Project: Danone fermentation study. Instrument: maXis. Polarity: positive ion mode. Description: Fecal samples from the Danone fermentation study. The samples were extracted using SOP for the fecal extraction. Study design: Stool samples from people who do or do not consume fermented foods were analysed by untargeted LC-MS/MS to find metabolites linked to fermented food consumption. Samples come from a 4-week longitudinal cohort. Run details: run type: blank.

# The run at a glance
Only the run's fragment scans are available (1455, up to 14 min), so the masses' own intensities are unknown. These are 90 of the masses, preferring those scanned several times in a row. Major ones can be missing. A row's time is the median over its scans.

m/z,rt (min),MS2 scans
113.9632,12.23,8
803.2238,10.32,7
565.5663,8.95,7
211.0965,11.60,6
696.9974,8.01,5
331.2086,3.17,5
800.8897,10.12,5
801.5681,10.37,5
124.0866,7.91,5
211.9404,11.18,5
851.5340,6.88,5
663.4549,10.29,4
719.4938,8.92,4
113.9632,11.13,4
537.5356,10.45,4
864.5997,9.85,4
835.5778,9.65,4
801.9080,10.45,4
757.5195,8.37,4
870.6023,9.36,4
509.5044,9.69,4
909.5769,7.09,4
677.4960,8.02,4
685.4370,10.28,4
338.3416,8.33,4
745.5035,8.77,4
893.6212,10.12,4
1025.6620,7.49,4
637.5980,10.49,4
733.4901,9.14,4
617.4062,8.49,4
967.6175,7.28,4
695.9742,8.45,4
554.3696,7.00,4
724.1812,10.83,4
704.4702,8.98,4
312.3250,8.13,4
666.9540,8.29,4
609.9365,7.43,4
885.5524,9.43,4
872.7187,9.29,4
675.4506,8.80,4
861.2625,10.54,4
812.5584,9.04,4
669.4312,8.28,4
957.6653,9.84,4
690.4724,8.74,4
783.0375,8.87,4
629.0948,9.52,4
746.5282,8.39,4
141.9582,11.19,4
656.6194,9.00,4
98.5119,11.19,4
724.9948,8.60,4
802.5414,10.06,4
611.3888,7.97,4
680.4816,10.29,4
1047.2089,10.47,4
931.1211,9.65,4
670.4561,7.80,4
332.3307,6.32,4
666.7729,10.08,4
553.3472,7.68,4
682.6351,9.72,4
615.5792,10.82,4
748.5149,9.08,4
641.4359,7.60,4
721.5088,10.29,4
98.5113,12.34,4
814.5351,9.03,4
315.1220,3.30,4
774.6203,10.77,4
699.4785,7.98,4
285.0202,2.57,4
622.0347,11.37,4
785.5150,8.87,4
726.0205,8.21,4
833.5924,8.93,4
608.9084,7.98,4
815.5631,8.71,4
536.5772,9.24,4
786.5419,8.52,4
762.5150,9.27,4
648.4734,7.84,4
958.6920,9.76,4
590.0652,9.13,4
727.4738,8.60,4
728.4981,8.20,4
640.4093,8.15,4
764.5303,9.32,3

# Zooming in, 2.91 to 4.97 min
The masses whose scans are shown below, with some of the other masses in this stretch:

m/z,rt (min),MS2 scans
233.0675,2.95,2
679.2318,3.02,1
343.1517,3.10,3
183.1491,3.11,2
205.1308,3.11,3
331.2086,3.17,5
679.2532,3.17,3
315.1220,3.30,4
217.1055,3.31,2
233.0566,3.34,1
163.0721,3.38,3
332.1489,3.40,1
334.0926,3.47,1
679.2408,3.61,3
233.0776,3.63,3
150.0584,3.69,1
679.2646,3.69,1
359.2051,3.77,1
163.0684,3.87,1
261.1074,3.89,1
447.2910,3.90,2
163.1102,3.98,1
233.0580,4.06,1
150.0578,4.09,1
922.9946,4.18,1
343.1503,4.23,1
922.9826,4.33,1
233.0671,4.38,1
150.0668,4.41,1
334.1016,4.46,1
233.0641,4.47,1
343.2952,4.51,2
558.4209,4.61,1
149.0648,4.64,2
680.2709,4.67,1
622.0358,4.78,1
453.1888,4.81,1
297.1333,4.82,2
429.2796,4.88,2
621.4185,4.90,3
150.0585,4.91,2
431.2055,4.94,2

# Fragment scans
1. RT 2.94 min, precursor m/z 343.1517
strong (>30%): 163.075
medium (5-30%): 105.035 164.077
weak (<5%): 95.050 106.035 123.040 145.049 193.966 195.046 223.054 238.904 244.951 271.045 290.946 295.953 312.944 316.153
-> Tentative composition C20H23O5+. This scan alone may not settle the call. (p = 0.58).
Candidates for C20H22O5 [M+H]+, with the chance of each:
- Di(propylene glycol) dibenzoate, CC(COCC(C)OC(=O)c1ccccc1)OC(=O)c1ccccc1 (0.28)
- 2-(2-benzoyloxypropoxy)propyl benzoate, CC(COC(=O)c1ccccc1)OCC(C)OC(=O)c1ccccc1 (0.05)
- 3-(3-benzoyloxypropoxy)propyl benzoate, O=C(OCCCOCCCOC(=O)c1ccccc1)c1ccccc1 (0.04)
- not listed (0.63)
Peak formulas, by exact mass:
- 163.075 = C10H11O2+

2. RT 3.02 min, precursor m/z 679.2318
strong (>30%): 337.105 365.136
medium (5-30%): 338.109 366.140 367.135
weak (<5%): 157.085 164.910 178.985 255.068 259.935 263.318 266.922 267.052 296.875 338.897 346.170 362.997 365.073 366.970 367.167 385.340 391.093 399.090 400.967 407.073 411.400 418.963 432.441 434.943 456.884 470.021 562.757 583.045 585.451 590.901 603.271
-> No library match. Candidate ion formulas, none certain: C35H39N2O10S+ 0.08.

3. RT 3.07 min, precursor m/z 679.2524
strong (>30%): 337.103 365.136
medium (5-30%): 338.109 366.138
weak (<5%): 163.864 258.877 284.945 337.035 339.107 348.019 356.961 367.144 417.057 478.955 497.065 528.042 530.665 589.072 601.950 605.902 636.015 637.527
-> Tentative composition C38H40NaO10+. Another ion of the same compound would help confirm this. (p = 0.66).
Peak formulas, by exact mass:
- 337.103 = C18H18NaO5+

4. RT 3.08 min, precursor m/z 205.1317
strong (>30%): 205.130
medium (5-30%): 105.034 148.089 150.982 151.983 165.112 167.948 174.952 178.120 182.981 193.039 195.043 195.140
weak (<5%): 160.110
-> Ion formula C10H18N2NaO+; adduct and structure open. This scan alone may not settle the call.

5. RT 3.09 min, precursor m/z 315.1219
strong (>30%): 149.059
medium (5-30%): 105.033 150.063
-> Tentatively Diethylene glycol dibenzoate, O=C(OCCOCCOC(=O)c1ccccc1)c1ccccc1 (C18H18O5, [M+H]+). (p = 0.62).
Candidates for C18H18O5 [M+H]+, with the chance of each:
- Diethylene glycol dibenzoate, O=C(OCCOCCOC(=O)c1ccccc1)c1ccccc1 (0.62)
- not listed (0.38)
Peak formulas, by exact mass:
- 105.033 = C7H5O+
- 149.059 = C9H9O2+

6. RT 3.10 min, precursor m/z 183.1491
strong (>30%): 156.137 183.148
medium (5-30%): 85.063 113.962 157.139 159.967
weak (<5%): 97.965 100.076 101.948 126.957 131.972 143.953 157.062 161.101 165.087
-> Ion formula C10H19N2O+; adduct and structure open. This scan alone may not settle the call.

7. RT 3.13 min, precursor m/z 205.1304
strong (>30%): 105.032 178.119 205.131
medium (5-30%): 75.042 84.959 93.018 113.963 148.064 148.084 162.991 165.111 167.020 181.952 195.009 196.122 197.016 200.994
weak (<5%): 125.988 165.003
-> Ion formula C10H18N2NaO+; adduct and structure open. This scan alone may not settle the call.

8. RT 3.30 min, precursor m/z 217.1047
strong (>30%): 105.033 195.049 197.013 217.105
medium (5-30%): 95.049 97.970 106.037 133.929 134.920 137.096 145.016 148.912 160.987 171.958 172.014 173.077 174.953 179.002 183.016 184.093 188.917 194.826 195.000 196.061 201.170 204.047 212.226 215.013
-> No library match. Formula: undetermined.

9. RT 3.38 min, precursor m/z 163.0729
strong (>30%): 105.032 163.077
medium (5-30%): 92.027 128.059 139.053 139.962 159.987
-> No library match. Formula: undetermined.

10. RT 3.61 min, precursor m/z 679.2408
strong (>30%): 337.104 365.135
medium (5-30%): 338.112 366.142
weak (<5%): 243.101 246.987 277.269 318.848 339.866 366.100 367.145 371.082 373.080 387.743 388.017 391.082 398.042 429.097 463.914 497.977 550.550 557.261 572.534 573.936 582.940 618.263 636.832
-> C35H35N8O5S+; most likely C35H34N8O5S as [M+H]+. No structure assigned. This scan alone may not settle the call. (p = 0.72).
Candidates for C35H34N8O5S [M+H]+, with the chance of each:
- [C-]#[N+]C(=Cc1cc2c(s1)-c1ccc(N(C)CCOC(=O)NCc3ccc(COc4nc(N)nc5nc[nH]c45)cc3)cc1C2(C)C)C(=O)OC (0.22)
- COC(=O)C(C#N)=Cc1cc2c(s1)-c1ccc(N(C)CCOC(=O)NCc3ccc(COc4nc(N)nc5nc[nH]c45)cc3)cc1C2(C)C (0.13)
- not listed (0.65)
Peak formulas, by exact mass:
- 338.112 = C18H16N3O4+

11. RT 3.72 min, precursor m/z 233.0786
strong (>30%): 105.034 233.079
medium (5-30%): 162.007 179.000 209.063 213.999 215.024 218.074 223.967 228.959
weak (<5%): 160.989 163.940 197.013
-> Ion formula C11H14NaO4+; adduct and structure open. Another ion of the same compound would help confirm this.

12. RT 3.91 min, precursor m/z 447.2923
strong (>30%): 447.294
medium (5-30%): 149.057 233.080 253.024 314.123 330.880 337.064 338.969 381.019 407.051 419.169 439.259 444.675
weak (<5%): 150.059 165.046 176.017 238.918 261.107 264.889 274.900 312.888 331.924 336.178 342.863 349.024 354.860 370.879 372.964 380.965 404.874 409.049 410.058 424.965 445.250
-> Tentative composition C21H44NaO8+. Another ion of the same compound would help confirm this.

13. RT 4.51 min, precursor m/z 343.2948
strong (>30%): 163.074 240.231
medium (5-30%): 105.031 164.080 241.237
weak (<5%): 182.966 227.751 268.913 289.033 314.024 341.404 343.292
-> Tentative composition C19H39N2O3+. This scan alone may not settle the call. (p = 0.87).
Peak formulas, by exact mass:
- 163.074 = C10H11O2+
- 240.231 = C15H30NO+
- 343.292 = precursor

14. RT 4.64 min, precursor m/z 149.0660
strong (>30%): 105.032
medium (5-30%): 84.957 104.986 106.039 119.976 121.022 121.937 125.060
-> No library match. Formula: undetermined.

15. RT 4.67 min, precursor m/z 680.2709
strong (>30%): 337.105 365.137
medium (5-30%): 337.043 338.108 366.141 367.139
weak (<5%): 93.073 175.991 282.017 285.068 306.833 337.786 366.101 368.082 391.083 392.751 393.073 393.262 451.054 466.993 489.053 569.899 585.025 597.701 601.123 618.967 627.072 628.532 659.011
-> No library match. Candidate ion formulas, none certain: C36H42NO12+ 0.34.

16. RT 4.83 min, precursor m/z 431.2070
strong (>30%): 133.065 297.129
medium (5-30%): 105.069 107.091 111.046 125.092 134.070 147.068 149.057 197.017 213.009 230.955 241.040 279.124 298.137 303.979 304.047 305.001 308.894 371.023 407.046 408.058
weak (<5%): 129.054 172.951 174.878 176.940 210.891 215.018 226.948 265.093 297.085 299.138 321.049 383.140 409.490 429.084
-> Tentative composition C24H31O7+. This scan alone may not settle the call.

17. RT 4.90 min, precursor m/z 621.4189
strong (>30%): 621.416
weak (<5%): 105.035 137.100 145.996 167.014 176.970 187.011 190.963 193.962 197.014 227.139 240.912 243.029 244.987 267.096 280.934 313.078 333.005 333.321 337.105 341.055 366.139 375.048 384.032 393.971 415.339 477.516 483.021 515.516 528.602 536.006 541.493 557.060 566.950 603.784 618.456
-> Ion formula C30H62NaO11+; adduct and structure open. Another ion of the same compound would help confirm this.

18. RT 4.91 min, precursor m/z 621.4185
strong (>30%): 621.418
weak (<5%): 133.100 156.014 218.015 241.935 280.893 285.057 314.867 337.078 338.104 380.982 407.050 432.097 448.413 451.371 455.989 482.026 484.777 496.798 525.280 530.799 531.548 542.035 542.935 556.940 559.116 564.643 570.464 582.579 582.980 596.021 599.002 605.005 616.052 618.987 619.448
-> Tentative composition C30H62NaO11+. Another ion of the same compound would help confirm this.

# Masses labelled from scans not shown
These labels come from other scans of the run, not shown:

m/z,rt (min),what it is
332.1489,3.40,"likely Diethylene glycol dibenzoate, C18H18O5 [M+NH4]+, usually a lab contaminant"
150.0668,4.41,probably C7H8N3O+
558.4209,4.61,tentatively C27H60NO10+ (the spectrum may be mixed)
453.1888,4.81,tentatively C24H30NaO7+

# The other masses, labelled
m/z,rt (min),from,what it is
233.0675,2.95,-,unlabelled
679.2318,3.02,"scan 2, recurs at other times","unlabelled (perhaps background, or a peak's tail)"
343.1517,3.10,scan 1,tentatively C20H23O5+
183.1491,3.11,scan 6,probably C10H19N2O+
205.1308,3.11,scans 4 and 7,probably C10H18N2NaO+
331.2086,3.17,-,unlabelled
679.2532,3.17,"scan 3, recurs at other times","tentatively C38H40NaO10+ (perhaps background, or a peak's tail)"
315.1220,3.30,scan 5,"tentatively Diethylene glycol dibenzoate, C18H18O5 [M+H]+, usually a lab contaminant"
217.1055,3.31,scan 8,unlabelled
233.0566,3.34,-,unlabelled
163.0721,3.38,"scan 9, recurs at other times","unlabelled (perhaps background, or a peak's tail)"
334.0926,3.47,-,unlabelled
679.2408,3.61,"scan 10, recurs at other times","probably C35H34N8O5S [M+H]+ (perhaps background, or a peak's tail)"
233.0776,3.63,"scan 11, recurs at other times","probably C11H14NaO4+ (perhaps background, or a peak's tail)"
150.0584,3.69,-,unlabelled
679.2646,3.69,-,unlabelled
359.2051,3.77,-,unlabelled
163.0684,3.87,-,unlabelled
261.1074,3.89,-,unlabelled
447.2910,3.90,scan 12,tentatively C21H44NaO8+
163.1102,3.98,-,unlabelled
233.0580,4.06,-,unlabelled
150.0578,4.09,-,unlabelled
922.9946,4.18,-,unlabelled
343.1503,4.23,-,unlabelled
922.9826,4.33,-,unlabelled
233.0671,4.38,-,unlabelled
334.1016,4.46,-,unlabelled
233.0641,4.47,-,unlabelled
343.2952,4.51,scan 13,tentatively C19H39N2O3+
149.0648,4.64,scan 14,unlabelled
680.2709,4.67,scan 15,unlabelled
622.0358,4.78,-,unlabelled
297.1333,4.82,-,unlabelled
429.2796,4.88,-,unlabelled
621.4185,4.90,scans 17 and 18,probably C30H62NaO11+
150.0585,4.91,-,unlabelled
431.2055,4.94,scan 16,tentatively C24H31O7+